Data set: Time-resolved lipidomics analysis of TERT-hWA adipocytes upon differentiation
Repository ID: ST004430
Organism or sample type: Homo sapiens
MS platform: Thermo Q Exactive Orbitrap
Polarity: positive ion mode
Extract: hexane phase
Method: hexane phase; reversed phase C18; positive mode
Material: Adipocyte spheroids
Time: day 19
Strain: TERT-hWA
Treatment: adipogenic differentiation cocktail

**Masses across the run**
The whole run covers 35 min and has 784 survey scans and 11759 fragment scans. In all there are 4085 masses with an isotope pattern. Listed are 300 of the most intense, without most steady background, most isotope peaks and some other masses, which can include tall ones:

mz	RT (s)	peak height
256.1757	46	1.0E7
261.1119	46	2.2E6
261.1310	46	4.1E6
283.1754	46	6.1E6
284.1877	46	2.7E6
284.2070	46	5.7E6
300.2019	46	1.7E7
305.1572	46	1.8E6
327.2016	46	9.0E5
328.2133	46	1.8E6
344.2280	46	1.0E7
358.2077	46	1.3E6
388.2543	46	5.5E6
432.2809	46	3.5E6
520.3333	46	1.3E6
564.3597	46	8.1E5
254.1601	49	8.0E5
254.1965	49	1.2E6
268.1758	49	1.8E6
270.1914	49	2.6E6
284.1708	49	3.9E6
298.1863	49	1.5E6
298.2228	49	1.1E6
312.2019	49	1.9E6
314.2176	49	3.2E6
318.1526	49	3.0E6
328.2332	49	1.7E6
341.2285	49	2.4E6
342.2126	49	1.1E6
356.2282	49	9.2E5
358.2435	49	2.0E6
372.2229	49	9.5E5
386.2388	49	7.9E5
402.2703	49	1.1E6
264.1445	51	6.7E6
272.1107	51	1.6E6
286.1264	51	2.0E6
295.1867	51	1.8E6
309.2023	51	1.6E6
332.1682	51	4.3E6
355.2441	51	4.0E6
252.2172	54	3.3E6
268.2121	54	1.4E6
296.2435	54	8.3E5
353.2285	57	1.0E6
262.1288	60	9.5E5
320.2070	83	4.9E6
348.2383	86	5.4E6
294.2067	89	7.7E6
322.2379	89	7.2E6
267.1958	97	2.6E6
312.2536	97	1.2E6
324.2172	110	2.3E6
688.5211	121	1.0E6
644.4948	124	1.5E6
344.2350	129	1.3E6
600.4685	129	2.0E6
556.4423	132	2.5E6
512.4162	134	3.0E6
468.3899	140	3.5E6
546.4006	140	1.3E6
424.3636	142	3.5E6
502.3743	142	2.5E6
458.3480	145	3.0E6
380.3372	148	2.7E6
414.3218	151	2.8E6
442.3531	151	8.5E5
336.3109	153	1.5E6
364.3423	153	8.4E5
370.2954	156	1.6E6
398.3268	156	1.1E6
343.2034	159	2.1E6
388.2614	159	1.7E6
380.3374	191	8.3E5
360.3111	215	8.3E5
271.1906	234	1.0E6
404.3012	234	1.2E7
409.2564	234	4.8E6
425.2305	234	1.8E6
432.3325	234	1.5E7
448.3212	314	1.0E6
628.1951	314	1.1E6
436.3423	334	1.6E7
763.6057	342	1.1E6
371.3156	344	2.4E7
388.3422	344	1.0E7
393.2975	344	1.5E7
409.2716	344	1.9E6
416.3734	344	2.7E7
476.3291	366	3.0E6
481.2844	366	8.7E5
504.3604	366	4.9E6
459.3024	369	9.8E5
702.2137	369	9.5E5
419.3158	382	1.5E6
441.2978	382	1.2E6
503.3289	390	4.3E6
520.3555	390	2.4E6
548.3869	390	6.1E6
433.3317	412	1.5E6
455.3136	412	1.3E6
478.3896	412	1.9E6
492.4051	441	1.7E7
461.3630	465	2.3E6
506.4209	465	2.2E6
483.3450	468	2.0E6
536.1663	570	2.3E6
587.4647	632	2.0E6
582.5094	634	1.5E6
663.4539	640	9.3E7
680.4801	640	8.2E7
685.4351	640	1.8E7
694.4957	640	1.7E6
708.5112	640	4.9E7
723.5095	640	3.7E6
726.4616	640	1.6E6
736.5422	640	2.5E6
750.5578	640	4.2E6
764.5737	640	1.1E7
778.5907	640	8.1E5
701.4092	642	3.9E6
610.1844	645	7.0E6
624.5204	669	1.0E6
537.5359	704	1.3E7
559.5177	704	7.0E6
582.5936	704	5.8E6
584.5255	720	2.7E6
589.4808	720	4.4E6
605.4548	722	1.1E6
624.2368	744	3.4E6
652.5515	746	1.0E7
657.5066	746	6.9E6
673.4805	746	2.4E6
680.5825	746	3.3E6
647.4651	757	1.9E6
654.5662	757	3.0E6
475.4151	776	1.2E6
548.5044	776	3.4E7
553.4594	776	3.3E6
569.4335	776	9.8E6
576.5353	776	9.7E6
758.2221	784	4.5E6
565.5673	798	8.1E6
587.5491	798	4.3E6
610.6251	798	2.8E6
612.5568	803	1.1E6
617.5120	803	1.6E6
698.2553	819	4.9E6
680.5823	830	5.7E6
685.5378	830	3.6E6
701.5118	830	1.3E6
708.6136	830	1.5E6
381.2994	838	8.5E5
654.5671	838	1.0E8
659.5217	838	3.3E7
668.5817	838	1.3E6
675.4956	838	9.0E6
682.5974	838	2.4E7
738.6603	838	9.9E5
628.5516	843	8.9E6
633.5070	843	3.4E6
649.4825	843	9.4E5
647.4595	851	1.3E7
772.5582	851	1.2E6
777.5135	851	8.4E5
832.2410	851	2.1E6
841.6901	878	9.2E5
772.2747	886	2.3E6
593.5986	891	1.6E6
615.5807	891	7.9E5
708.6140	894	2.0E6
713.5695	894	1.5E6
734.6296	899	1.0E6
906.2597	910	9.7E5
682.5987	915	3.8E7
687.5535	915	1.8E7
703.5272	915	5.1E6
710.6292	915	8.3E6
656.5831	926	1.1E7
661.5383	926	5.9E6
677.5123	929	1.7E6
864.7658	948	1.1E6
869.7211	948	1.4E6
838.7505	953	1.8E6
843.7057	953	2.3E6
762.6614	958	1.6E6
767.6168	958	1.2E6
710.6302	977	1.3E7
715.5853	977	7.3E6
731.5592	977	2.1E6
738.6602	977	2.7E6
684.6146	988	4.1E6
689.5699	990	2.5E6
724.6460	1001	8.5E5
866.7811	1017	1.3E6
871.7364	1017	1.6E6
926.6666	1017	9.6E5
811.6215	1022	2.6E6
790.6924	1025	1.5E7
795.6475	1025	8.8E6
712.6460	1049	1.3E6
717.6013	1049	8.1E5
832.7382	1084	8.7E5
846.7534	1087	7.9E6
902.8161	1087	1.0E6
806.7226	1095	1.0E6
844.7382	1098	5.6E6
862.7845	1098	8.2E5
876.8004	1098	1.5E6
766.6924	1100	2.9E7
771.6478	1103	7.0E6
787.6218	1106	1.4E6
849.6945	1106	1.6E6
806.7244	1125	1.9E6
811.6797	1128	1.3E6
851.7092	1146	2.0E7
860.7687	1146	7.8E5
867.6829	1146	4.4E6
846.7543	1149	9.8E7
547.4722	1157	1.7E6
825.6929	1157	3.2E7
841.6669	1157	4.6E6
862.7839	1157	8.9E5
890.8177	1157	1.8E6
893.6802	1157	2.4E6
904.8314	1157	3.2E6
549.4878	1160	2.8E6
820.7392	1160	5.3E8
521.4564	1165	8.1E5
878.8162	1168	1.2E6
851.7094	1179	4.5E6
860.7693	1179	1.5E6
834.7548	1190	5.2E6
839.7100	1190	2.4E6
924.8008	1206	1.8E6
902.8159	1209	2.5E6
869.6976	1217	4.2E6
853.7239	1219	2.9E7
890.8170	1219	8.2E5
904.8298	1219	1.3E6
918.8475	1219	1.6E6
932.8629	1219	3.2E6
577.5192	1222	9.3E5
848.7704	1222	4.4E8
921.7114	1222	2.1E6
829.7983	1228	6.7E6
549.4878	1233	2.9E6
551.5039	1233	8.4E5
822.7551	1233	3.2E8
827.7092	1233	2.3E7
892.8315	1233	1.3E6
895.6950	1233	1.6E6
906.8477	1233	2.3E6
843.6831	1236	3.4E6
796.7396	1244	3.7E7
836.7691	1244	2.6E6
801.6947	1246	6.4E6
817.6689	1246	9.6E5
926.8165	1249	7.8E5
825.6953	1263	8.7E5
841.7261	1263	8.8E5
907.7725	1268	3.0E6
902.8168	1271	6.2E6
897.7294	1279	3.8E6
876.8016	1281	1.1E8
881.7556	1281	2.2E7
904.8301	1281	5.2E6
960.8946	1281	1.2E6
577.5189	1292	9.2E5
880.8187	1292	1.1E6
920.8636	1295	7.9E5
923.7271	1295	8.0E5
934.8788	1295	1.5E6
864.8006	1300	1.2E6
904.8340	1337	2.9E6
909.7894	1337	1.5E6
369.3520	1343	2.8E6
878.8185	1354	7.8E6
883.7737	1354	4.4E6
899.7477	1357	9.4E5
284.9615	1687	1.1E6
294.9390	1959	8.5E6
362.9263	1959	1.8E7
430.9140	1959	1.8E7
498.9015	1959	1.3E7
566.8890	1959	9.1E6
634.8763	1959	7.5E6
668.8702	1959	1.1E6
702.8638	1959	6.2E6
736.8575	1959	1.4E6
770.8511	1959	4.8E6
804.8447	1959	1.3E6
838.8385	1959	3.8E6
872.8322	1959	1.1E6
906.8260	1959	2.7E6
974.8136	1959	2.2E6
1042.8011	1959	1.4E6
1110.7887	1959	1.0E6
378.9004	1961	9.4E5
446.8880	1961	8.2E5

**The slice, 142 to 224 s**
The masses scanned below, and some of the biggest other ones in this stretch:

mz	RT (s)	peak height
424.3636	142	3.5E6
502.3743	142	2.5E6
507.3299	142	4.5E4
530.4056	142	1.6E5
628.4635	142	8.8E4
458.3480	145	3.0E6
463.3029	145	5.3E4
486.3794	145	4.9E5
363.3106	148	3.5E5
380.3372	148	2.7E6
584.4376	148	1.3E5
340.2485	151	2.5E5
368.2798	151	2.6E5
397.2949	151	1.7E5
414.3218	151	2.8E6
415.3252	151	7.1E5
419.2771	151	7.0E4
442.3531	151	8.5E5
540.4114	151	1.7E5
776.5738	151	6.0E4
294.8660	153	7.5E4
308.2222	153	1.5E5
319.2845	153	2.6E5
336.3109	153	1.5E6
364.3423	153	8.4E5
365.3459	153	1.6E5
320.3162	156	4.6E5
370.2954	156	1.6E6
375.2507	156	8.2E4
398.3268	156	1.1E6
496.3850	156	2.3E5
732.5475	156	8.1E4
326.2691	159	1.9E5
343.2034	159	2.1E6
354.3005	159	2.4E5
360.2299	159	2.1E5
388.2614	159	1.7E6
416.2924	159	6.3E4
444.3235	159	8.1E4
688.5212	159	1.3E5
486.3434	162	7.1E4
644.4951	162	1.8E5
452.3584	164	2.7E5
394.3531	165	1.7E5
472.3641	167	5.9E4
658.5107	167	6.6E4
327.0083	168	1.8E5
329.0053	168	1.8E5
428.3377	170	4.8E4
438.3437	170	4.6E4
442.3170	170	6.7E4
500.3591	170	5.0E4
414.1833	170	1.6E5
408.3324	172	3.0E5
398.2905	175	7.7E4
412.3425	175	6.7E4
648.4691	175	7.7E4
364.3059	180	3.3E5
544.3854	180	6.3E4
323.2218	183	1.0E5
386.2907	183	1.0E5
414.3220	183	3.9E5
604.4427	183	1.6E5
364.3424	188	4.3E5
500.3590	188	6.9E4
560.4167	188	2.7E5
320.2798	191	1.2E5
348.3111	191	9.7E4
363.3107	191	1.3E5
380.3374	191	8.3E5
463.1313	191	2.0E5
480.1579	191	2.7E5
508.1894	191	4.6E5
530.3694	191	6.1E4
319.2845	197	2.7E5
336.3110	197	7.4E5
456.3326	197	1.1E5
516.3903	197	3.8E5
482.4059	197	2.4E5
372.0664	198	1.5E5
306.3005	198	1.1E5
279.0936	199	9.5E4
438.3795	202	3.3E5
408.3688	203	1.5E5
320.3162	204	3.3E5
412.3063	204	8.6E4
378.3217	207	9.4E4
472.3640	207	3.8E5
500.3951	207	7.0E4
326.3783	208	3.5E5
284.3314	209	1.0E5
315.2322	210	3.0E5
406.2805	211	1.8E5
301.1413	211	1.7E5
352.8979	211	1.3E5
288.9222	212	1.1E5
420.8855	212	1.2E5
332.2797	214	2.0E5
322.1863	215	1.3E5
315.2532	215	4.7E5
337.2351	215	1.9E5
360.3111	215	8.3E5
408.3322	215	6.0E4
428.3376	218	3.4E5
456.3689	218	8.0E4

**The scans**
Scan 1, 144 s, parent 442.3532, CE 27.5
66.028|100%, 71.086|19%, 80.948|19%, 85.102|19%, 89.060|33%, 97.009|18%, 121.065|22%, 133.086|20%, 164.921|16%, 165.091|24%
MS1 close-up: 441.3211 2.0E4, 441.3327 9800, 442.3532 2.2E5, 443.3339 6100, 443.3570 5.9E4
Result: Likely formula C25H44O5 ([M+NH4]+, ion C25H48NO5+). Some main peaks are unassigned, so the spectrum may be mixed.

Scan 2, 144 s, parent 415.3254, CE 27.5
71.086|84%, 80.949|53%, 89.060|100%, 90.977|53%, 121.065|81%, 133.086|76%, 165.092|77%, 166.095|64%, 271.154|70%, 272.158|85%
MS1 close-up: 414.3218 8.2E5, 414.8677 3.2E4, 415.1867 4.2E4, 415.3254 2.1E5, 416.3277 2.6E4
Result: Best ion formula, uncertain: C23H44NO5+. The selected precursor is its M+1 isotope peak.

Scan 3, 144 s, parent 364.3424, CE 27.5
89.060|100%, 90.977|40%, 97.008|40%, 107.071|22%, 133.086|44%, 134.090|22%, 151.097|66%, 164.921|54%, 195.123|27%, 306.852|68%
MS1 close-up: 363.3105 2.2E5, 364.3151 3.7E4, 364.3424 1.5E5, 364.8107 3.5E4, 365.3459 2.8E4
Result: [M+NH4]+ of C20H42O4; a weak lead is 2-[2-(2-tetradecoxyethoxy)ethoxy]ethanol, CCCCCCCCCCCCCCOCCOCCOCCO or something close to it.

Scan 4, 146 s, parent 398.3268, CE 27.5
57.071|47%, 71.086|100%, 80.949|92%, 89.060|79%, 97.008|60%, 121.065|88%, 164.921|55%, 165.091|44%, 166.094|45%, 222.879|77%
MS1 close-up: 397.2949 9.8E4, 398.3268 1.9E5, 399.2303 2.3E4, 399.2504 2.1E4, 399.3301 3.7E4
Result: Likely formula C23H40O4 ([M+NH4]+, ion C23H44NO4+). Some main peaks are unassigned, so the spectrum may be mixed.

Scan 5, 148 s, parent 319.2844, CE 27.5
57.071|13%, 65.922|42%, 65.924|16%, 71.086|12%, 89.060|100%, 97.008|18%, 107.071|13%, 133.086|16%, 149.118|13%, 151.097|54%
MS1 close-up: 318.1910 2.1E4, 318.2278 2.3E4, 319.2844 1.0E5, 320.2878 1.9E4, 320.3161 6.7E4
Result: Likely formula C18H38O4 ([M+H]+, ion C18H39O4+). Estimated probability 0.92.
Assigned peaks:
  57.071 C4H9+
  71.086 C5H11+
  107.071 C4H11O3+
  149.118 C7H17O3+
  151.097 C6H15O4+

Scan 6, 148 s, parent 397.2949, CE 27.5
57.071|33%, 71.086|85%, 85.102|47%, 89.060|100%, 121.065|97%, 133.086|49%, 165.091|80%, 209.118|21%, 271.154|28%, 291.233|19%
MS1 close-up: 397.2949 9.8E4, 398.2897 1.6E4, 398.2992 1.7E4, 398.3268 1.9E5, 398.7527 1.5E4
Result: Likely formula C23H40O5 ([M+H]+, ion C23H41O5+). Estimated probability 0.99.
Chance of each structure for C23H40O5 [M+H]+:
  CCCCCCC(C)(C)c1ccc(OCCOCCOCCOCCO)cc1 (0.17)
  nonoxynol 4, CCCCCCCCCc1ccc(OCCOCCOCCOCCO)cc1 (0.15)
  other (0.68)
Assigned peaks:
  57.071 C4H9+
  71.086 C5H11+
  85.102 C6H13+
  121.065 C8H9O+
  165.091 C10H13O2+
  209.118 C12H17O3+
  271.154 C14H23O5+
  291.233 C19H31O2+

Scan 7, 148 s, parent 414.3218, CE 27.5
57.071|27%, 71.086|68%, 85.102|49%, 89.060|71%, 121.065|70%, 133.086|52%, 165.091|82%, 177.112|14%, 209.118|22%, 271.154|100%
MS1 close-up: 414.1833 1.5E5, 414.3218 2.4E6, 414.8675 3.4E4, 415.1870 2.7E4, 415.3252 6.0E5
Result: Elutes with scan 6, and the two masses fit one molecule, C23H40O5, as [M+H]+ there and [M+NH4]+ here. So this ion is probably C23H44NO5+.
Assigned peaks:
  57.071 C4H9+
  71.086 C5H11+
  85.102 C6H13+
  121.065 C8H9O+
  165.091 C10H13O2+
  209.118 C12H17O3+
  271.154 C14H23O5+

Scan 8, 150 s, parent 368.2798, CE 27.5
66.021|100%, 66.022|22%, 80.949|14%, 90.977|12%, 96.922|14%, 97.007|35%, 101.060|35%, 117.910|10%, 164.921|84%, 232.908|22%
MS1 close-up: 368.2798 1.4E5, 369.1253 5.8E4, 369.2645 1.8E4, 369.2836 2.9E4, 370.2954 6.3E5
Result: Best ion formula, uncertain: C21H38NO4+. Some main peaks are unassigned, so the spectrum may be mixed.

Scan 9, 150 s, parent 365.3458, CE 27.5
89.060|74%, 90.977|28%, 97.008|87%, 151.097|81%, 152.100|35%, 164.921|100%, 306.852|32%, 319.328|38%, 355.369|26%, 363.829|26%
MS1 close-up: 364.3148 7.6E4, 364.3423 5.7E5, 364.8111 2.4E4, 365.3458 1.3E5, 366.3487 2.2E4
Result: Best ion formula, uncertain: C20H46NO4+. The selected precursor is its M+1 isotope peak.

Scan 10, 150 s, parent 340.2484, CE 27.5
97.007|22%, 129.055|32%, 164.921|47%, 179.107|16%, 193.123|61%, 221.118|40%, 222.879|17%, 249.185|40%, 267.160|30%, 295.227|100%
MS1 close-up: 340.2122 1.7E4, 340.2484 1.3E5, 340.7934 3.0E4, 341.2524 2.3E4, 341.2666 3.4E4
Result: Likely formula C19H30O4 ([M+NH4]+, ion C19H34NO4+). Estimated probability 0.85.
Assigned peaks:
  129.055 C6H9O3+
  179.107 C11H15O2+
  193.123 C12H17O2+
  249.185 C16H25O2+ (loss of C3H9NO2)
  267.160 C15H23O4+ (loss of C4H11N)
  295.227 C18H31O3+ (loss of CH3NO)

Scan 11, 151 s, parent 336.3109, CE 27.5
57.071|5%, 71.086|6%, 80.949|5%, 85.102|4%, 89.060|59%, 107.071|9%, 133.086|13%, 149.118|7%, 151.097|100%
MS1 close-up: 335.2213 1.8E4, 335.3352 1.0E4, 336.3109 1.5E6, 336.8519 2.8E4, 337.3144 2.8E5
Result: Elutes with scan 5, and the two masses fit one molecule, C18H38O4, as [M+H]+ there and [M+NH4]+ here. Likely Triethylene Glycol Monododecyl Ether, CCCCCCCCCCCCOCCOCCOCCO or a close isomer (C18H38O4, [M+NH4]+). Estimated probability 0.77.
Assigned peaks:
  57.071 C4H9+
  71.086 C5H11+
  85.102 C6H13+
  107.071 C4H11O3+
  149.118 C7H17O3+
  151.097 C6H15O4+

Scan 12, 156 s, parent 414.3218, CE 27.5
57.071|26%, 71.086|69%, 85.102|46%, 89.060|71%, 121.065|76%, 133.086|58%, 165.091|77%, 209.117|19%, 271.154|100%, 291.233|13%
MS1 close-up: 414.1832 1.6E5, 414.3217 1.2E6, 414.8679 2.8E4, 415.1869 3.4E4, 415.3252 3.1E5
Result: Appears at about the same time as scan 6, and the two masses fit one molecule, C23H40O5, as [M+H]+ there and [M+NH4]+ here. The ion is then C23H44NO5+.
Assigned peaks:
  57.071 C4H9+
  71.086 C5H11+
  85.102 C6H13+
  121.065 C8H9O+
  165.091 C10H13O2+
  209.117 C12H17O3+
  271.154 C14H23O5+

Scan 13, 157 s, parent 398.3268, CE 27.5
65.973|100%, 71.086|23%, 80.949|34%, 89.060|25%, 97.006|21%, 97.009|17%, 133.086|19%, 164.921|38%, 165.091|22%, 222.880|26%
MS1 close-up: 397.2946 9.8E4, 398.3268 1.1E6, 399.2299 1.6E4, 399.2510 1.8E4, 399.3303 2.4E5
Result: Best ion formula, uncertain: C23H44NO4+. This scan alone may not settle the call. Some main peaks are unassigned, so the spectrum may be mixed.

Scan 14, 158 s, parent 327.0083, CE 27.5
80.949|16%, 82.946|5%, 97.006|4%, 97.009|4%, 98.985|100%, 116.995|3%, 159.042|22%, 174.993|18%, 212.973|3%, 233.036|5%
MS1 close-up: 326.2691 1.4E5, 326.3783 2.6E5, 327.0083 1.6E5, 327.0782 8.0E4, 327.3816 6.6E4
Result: Best ion formula, uncertain: C9H19Cl3O4P+. The spectrum may be mixed.

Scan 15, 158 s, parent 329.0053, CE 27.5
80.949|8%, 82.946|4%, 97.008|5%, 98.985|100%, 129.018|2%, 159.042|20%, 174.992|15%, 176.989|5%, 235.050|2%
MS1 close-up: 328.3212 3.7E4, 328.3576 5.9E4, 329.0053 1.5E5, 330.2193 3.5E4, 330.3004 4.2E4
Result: Best ion formula, uncertain: C9H19Cl3O4P+. The selected precursor is its M+2 isotope peak.

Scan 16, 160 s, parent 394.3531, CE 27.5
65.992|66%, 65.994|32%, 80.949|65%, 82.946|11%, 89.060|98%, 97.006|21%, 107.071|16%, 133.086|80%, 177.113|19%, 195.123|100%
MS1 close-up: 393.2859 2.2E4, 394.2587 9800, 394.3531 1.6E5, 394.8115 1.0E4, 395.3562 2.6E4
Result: Likely formula C21H44O5 ([M+NH4]+, ion C21H48NO5+). Estimated probability 0.88.
Chance of each structure for C21H44O5 [M+NH4]+:
  2-[2-[2-(2-tridecoxyethoxy)ethoxy]ethoxy]ethanol, CCCCCCCCCCCCCOCCOCCOCCOCCO (0.23)
  CCCCCCCCCCCC(C)OCCOCCOCCOCCO (in silico) (0.04)
  other (0.73)
Assigned peaks:
  107.071 C4H11O3+
  195.123 C8H19O5+

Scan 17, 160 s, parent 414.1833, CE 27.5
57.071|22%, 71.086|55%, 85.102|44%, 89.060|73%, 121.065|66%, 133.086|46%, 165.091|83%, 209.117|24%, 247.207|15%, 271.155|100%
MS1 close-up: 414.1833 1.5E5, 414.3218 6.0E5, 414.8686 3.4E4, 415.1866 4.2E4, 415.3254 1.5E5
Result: Fragments with one fitting formula: 133.086 C6H13O3+, 121.065 C8H9O+, 89.060 C4H9O2+, 85.102 C6H13+. The spectrum may be mixed.

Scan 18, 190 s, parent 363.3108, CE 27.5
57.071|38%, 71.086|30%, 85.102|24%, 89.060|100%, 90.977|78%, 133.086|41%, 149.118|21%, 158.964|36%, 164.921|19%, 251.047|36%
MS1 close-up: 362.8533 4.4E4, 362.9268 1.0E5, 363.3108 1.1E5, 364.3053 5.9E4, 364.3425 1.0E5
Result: [M+H]+ of C20H42O5; a weak lead is 3,6,9,12-Tetraoxatetracosan-1-ol, CCCCCCCCCCCCOCCOCCOCCOCCO or something close to it. Estimated probability 0.58. The spectrum may be mixed.
Assigned peaks:
  57.071 C4H9+
  71.086 C5H11+
  85.102 C6H13+
  149.118 C7H17O3+

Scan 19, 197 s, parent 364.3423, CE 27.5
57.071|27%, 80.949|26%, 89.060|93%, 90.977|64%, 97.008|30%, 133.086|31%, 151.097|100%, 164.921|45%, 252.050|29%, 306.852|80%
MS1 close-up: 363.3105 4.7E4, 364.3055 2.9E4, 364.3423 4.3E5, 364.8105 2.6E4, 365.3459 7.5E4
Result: [M+NH4]+ of C20H42O4; a weak lead is 2-[2-(2-tetradecoxyethoxy)ethoxy]ethanol, CCCCCCCCCCCCCCOCCOCCOCCO or something close to it. Some main peaks are unassigned, so the spectrum may be mixed.

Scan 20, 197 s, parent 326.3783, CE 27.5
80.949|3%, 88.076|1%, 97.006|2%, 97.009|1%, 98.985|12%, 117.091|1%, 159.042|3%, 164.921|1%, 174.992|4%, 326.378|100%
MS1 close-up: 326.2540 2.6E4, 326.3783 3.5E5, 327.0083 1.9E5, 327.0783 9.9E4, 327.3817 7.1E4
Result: Fragments with one fitting formula: 117.091 C6H13O2+, 88.076 C4H10NO+.

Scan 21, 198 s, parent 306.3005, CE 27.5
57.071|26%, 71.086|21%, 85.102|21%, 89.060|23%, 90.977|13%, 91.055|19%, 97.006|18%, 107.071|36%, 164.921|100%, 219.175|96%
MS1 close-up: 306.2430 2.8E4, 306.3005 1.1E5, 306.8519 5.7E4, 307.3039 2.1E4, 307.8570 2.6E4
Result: Likely formula C17H36O3 ([M+NH4]+, ion C17H40NO3+). Some main peaks are unassigned, so the spectrum may be mixed.

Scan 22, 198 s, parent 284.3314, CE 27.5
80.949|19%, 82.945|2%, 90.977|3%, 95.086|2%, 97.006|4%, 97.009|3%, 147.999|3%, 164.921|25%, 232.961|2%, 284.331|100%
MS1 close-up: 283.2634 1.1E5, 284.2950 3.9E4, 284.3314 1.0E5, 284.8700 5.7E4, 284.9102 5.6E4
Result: No annotation. The spectrum may be mixed.

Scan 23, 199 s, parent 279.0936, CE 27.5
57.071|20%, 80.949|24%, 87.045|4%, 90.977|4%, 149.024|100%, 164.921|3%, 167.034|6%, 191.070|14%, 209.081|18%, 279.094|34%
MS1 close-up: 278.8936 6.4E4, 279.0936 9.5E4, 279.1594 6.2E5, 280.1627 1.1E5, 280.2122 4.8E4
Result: Best ion formula, uncertain: C18H16OP+. The call may need more than this one scan. Some main peaks are unassigned, so the spectrum may be mixed. The spectrum may be mixed.

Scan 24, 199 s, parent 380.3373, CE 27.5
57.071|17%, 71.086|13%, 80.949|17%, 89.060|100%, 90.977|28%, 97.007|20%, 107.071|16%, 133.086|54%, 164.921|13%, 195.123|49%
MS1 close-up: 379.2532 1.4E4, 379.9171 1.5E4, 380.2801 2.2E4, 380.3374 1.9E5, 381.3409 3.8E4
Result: Elutes with scan 18, and together they fit one molecule, C20H42O5, as [M+H]+ there and [M+NH4]+ here. [M+NH4]+ of C20H42O5; a weak lead is 3,6,9,12-Tetraoxatetracosan-1-ol, CCCCCCCCCCCCOCCOCCOCCOCCO or something close to it. Estimated probability 0.58.
Assigned peaks:
  57.071 C4H9+
  71.086 C5H11+
  107.071 C4H11O3+
  195.123 C8H19O5+

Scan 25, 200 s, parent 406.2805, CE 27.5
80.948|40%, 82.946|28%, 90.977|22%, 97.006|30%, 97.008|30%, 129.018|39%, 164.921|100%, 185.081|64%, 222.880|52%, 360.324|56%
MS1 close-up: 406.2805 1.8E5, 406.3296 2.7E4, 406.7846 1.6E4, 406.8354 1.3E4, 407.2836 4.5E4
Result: Best ion formula, uncertain: C20H40NO7+. The call may need more than this one scan. Some main peaks are unassigned, so the spectrum may be mixed.

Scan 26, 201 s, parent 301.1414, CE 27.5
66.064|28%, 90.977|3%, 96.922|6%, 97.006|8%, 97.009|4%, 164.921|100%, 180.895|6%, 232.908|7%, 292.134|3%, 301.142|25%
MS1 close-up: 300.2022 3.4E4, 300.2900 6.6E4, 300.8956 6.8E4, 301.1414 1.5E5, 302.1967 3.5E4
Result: Ion formula C16H22NaO4+; adduct and structure open. This ion alone may not settle the call. Some main peaks are unassigned, so the spectrum may be mixed.

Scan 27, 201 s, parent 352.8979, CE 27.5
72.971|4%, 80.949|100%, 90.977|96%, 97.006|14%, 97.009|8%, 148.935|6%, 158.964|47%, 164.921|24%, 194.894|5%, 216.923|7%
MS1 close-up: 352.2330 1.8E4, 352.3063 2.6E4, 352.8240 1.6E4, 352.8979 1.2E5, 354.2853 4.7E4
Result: Likely inorganic or metal-containing ion. Estimated probability 0.80.

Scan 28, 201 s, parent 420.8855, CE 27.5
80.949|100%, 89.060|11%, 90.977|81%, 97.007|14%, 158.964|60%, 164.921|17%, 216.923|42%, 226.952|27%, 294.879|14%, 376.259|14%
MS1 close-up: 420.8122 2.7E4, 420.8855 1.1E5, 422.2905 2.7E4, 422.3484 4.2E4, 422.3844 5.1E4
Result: Likely inorganic or metal-containing ion. Estimated probability 0.80.

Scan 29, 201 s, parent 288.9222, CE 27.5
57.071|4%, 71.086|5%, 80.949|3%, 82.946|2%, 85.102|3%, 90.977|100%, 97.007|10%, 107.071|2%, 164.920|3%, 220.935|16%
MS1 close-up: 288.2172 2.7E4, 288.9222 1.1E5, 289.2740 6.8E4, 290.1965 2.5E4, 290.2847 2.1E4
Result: Likely inorganic or metal-containing ion. Estimated probability 0.80.

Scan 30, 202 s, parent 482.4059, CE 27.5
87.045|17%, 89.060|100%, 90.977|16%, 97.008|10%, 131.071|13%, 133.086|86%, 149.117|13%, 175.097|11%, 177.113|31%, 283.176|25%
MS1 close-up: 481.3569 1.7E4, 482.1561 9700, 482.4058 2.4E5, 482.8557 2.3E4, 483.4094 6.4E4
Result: Likely formula C25H52O7 ([M+NH4]+, ion C25H56NO7+). Estimated probability 0.86.
Chance of each structure for C25H52O7 [M+NH4]+:
  CCCCCCCCCCCCCOCCOCCOCCOCCOCCOCCO (0.27)
  CCCCCCCCCCCC(C)OCCOCCOCCOCCOCCOCCO (in silico) (0.08)
  other (0.65)
Assigned peaks:
  87.045 C4H7O2+
  131.071 C6H11O3+
  149.117 C7H17O3+
  175.097 C8H15O4+
  283.176 C12H27O7+

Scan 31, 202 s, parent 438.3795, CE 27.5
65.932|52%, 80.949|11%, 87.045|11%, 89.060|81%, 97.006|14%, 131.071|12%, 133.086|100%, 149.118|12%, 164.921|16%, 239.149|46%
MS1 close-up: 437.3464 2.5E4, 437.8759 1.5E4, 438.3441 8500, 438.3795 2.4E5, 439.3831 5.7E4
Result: Likely formula C23H48O6 ([M+NH4]+, ion C23H52NO6+). Estimated probability 0.88.
Assigned peaks:
  87.045 C4H7O2+
  131.071 C6H11O3+
  149.118 C7H17O3+
  239.149 C10H23O6+

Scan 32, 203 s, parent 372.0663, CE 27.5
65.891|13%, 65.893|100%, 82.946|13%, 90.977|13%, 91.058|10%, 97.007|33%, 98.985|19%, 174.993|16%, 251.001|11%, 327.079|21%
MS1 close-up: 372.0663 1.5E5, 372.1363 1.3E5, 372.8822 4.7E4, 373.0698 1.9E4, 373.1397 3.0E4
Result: Likely inorganic or metal-containing ion. This scan alone may not settle the call. Estimated probability 0.78. The spectrum may be mixed.

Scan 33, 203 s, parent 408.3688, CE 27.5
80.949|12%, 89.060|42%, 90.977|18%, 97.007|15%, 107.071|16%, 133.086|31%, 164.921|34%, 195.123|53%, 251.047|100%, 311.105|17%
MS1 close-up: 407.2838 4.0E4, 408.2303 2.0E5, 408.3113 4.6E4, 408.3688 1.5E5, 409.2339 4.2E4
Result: Best ion formula, uncertain: C22H50NO5+. Some main peaks are unassigned, so the spectrum may be mixed. The spectrum may be mixed.

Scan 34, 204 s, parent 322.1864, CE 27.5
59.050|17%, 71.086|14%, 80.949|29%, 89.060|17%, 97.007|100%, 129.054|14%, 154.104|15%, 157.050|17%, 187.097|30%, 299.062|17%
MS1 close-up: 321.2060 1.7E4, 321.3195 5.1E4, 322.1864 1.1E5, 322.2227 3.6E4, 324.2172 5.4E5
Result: Best ion formula, uncertain: C14H28NO7+. The call may need more than this one scan. Some main peaks are unassigned, so the spectrum may be mixed.

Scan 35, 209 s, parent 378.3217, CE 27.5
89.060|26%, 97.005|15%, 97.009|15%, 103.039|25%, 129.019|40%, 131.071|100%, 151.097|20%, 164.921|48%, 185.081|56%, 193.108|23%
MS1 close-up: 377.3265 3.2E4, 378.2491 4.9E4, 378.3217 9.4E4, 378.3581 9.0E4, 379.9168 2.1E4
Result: Best ion formula, uncertain: C20H44NO5+. The call may need more than this one scan. Estimated probability 0.80. The spectrum may be mixed.
Chance of each structure for C20H40O5 [M+NH4]+:
  2-[2-(2-octoxyethoxy)ethoxy]ethyl hexanoate, CCCCCCCCOCCOCCOCCOC(=O)CCCCC (0.50)
  other (0.50)
Assigned peaks:
  103.039 C4H7O3+
  131.071 C6H11O3+
  151.097 C6H15O4+
  193.108 C8H17O5+

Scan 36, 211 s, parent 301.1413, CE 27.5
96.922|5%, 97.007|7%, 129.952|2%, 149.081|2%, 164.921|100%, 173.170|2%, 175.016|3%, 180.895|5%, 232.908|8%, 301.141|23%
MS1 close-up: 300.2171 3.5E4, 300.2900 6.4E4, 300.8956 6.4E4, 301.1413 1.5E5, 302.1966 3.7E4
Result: Ion formula C16H22NaO4+; adduct and structure open. This ion alone may not settle the call. Some main peaks are unassigned, so the spectrum may be mixed.

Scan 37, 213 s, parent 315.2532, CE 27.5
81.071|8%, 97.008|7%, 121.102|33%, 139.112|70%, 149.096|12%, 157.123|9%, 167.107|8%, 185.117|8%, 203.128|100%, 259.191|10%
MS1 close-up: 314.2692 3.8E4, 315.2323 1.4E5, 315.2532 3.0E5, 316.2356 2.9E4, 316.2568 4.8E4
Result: Putatively Dibutyl sebacate (C18H34O4, [M+H]+): CCCCOC(=O)CCCCCCCCC(=O)OCCCC.
Assigned peaks:
  81.071 C6H9+
  121.102 C9H13+
  139.112 C9H15O+
  149.096 C10H13O+
  157.123 C9H17O2+
  167.107 C10H15O2+
  185.117 C10H17O3+
  203.128 C10H19O4+
  259.191 C14H27O4+ (loss of C4H8)

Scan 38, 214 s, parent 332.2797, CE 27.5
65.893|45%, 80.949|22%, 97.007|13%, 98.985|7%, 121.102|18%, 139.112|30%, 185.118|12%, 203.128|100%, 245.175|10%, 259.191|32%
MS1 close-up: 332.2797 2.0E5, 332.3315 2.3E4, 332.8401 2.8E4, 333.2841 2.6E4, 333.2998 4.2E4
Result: Likely Dibutyl sebacate, CCCCOC(=O)CCCCCCCCC(=O)OCCCC (C18H34O4, [M+NH4]+). Estimated probability 0.72.
Chance of each structure for C18H34O4 [M+NH4]+:
  Dibutyl sebacate, CCCCOC(=O)CCCCCCCCC(=O)OCCCC (0.72)
  1-O-butyl 10-O-(2-methylpropyl) decanedioate, CCCCOC(=O)CCCCCCCCC(=O)OCC(C)C (0.03)
  other (0.25)
Assigned peaks:
  121.102 C9H13+
  139.112 C9H15O+
  203.128 C10H19O4+
  245.175 C13H25O4+ (loss of C5H13N)
  259.191 C14H27O4+ (loss of C4H11N)

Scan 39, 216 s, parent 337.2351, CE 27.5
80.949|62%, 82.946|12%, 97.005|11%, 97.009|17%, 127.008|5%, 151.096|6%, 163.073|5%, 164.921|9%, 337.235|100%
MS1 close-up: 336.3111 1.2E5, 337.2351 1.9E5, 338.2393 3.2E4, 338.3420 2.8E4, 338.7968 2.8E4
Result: Comes out with scan 37, and the two masses fit one molecule, C18H34O4, as [M+H]+ there and [M+Na]+ here. The ion is then C18H34NaO4+.

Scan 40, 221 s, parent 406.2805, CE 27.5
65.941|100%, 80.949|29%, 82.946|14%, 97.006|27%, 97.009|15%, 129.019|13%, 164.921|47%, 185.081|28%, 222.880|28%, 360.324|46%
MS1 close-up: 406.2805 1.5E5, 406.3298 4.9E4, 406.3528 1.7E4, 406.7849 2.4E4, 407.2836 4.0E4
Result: Best ion formula, uncertain: C20H40NO7+. The call may need more than this one scan. Some main peaks are unassigned, so the spectrum may be mixed.

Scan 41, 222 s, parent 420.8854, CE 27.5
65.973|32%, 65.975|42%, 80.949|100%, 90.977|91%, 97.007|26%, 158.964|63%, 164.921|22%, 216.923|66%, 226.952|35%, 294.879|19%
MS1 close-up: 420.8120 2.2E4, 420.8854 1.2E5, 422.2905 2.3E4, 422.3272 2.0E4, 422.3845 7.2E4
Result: Likely inorganic or metal-containing ion. Estimated probability 0.80.

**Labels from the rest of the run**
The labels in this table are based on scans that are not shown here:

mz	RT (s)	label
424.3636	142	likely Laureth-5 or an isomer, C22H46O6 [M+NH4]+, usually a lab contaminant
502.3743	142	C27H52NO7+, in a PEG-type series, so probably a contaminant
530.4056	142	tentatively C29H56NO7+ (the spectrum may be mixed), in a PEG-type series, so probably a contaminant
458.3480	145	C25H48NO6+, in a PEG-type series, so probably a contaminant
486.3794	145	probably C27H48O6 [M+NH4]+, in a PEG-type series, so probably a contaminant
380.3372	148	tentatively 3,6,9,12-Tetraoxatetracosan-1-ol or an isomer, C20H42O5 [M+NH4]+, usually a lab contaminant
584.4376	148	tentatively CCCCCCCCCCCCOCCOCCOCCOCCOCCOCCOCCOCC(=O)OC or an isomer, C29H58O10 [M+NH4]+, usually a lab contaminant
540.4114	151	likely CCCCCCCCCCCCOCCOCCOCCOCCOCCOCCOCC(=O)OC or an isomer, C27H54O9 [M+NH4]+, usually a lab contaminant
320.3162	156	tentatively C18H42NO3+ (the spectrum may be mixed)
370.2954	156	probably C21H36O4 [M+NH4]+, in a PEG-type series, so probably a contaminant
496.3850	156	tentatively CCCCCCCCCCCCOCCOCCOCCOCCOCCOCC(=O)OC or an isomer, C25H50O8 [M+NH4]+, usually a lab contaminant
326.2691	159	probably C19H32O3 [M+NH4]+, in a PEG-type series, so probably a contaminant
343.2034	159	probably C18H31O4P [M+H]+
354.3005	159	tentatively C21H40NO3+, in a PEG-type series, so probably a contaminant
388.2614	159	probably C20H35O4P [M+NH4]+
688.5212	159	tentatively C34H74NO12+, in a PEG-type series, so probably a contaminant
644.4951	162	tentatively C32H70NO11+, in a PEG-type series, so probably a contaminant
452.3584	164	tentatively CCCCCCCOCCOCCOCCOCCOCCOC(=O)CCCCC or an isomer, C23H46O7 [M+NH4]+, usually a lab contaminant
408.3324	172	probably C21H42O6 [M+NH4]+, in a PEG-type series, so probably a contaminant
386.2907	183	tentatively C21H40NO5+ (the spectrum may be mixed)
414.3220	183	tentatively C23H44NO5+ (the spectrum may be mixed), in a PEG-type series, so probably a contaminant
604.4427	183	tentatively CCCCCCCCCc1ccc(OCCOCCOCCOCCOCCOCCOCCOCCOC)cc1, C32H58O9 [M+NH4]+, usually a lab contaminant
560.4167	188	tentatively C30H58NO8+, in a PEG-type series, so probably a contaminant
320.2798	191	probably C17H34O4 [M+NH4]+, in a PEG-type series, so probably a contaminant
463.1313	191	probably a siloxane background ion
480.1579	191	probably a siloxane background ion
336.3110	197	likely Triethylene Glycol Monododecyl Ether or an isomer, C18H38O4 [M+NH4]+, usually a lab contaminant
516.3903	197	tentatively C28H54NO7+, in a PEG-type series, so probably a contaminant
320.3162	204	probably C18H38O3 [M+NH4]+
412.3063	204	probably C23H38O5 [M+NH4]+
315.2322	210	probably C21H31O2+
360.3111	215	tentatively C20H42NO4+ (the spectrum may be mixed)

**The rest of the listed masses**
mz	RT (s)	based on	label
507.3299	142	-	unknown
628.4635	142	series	likely an ethoxylated polymer, in a series with steps of C2H4O
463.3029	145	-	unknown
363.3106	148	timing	probably [M+H]+ of the molecule that gives 380.3372 (tentatively 3,6,9,12-Tetraoxatetracosan-1-ol or an isomer), usually a lab contaminant
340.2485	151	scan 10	probably C19H30O4 [M+NH4]+
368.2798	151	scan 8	tentatively C21H38NO4+ (the spectrum may be mixed)
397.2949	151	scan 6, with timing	probably [M+H]+ of the molecule that gives 414.3218 (C23H40O5), in a PEG-type series, so probably a contaminant
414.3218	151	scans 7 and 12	probably C23H40O5 [M+NH4]+, in a PEG-type series, so probably a contaminant
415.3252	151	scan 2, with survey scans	probably an isotope peak of 414.3218
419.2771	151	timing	probably [M+Na]+ of the molecule that gives 414.3218 (C23H40O5), in a PEG-type series, so probably a contaminant
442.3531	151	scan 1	probably C25H44O5 [M+NH4]+ (the spectrum may be mixed), in a PEG-type series, so probably a contaminant
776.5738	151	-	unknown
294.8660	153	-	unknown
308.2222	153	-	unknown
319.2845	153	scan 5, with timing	probably [M+H]+ of the molecule that gives 336.3109 (likely Triethylene Glycol Monododecyl Ether or an isomer), usually a lab contaminant
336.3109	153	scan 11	likely Triethylene Glycol Monododecyl Ether or an isomer, C18H38O4 [M+NH4]+, usually a lab contaminant
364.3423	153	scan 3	tentatively 2-[2-(2-tetradecoxyethoxy)ethoxy]ethanol or an isomer, C20H42O4 [M+NH4]+, usually a lab contaminant
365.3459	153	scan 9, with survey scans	probably an isotope peak of 364.3423
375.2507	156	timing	probably [M+Na]+ of the molecule that gives 370.2954 (C21H36O4), in a PEG-type series, so probably a contaminant
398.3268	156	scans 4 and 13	probably C23H40O4 [M+NH4]+ (the spectrum may be mixed), in a PEG-type series, so probably a contaminant
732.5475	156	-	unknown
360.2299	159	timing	probably [M+NH4]+ of the molecule that gives 343.2034 (C18H31O4P)
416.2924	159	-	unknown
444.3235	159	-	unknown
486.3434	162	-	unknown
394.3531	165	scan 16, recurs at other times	probably C21H44O5 [M+NH4]+ (perhaps background, or a peak's tail)
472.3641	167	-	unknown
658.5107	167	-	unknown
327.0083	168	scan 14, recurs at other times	tentatively C9H19Cl3O4P+ (the spectrum may be mixed) (perhaps background, or a peak's tail)
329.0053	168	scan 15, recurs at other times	perhaps an isotope peak of C9H19Cl3O4P+ (perhaps background, or a peak's tail)
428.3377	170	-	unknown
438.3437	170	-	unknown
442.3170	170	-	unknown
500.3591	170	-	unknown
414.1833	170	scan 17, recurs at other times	unknown (perhaps background, or a peak's tail)
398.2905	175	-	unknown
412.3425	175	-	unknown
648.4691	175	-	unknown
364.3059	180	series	likely an ethoxylated polymer, in a series with steps of C2H4O
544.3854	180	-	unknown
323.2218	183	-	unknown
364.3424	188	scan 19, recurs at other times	tentatively 2-[2-(2-tetradecoxyethoxy)ethoxy]ethanol or an isomer, C20H42O4 [M+NH4]+ (the spectrum may be mixed), usually a lab contaminant (perhaps background, or a peak's tail)
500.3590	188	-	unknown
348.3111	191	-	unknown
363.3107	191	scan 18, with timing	probably [M+H]+ of the molecule that gives 380.3374 (tentatively 3,6,9,12-Tetraoxatetracosan-1-ol or an isomer), usually a lab contaminant
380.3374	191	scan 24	tentatively 3,6,9,12-Tetraoxatetracosan-1-ol or an isomer, C20H42O5 [M+NH4]+, usually a lab contaminant
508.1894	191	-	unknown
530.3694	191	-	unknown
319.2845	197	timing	probably [M+H]+ of the molecule that gives 336.3110 (likely Triethylene Glycol Monododecyl Ether or an isomer), usually a lab contaminant
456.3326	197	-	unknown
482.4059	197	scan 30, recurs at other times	probably C25H52O7 [M+NH4]+ (perhaps background, or a peak's tail)
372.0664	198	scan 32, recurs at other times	probably an inorganic or metal-containing ion (perhaps background, or a peak's tail)
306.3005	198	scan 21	probably C17H36O3 [M+NH4]+ (the spectrum may be mixed)
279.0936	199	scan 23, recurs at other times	tentatively C18H16OP+ (the spectrum may be mixed) (perhaps background, or a peak's tail)
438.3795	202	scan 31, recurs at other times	probably C23H48O6 [M+NH4]+ (perhaps background, or a peak's tail)
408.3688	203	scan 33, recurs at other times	tentatively C22H50NO5+ (the spectrum may be mixed) (perhaps background, or a peak's tail)
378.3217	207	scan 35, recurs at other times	tentatively C20H44NO5+ (the spectrum may be mixed) (perhaps background, or a peak's tail)
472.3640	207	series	likely an ethoxylated polymer, in a series with steps of C2H4O
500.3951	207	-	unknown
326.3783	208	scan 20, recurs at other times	unknown (perhaps background, or a peak's tail)
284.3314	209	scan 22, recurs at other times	unknown (perhaps background, or a peak's tail)
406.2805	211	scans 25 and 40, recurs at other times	tentatively C20H40NO7+ (the spectrum may be mixed) (perhaps background, or a peak's tail)
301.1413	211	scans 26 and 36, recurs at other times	probably C16H22NaO4+ (the spectrum may be mixed) (perhaps background, or a peak's tail)
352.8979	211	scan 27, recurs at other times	probably an inorganic or metal-containing ion (perhaps background, or a peak's tail)
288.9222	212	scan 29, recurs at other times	probably an inorganic or metal-containing ion (perhaps background, or a peak's tail)
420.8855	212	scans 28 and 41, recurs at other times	probably an inorganic or metal-containing ion (perhaps background, or a peak's tail)
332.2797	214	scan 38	likely Dibutyl sebacate, C18H34O4 [M+NH4]+, usually a lab contaminant
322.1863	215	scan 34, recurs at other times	tentatively C14H28NO7+ (the spectrum may be mixed) (perhaps background, or a peak's tail)
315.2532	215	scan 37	putatively Dibutyl sebacate, C18H34O4 [M+H]+, usually a lab contaminant
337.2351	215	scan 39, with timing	probably [M+Na]+ of the molecule that gives 315.2532 (putatively Dibutyl sebacate), usually a lab contaminant
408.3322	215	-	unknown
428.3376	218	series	likely an ethoxylated polymer, in a series with steps of C2H4O
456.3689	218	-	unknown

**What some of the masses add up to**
- At 148 s, 2 masses probably come from one molecule, tentatively 3,6,9,12-Tetraoxatetracosan-1-ol or an isomer (C20H42O5), usually a lab contaminant: 380.3372 [M+NH4]+ and 363.3106 [M+H]+.
- At 151 s, 3 masses probably come from one molecule, C23H40O5, in a PEG-type series, so probably a contaminant: 414.3218 [M+NH4]+, 397.2949 [M+H]+ and 419.2771 [M+Na]+.
- At 153 s, 2 masses probably come from one molecule, likely Triethylene Glycol Monododecyl Ether or an isomer (C18H38O4), usually a lab contaminant: 336.3109 [M+NH4]+ and 319.2845 [M+H]+.
- At 156 s, 2 masses probably come from one molecule, C21H36O4, in a PEG-type series, so probably a contaminant: 370.2954 [M+NH4]+ and 375.2507 [M+Na]+.
- At 159 s, 2 masses probably come from one molecule, C18H31O4P: 343.2034 [M+H]+ and 360.2299 [M+NH4]+.
- At 191 s, 2 masses probably come from one molecule, tentatively 3,6,9,12-Tetraoxatetracosan-1-ol or an isomer (C20H42O5), usually a lab contaminant: 380.3374 [M+NH4]+ and 363.3107 [M+H]+.
- At 197 s, 2 masses probably come from one molecule, likely Triethylene Glycol Monododecyl Ether or an isomer (C18H38O4), usually a lab contaminant: 336.3110 [M+NH4]+ and 319.2845 [M+H]+.
- At 215 s, 2 masses probably come from one molecule, putatively Dibutyl sebacate (C18H34O4), usually a lab contaminant: 315.2532 [M+H]+ and 337.2351 [M+Na]+.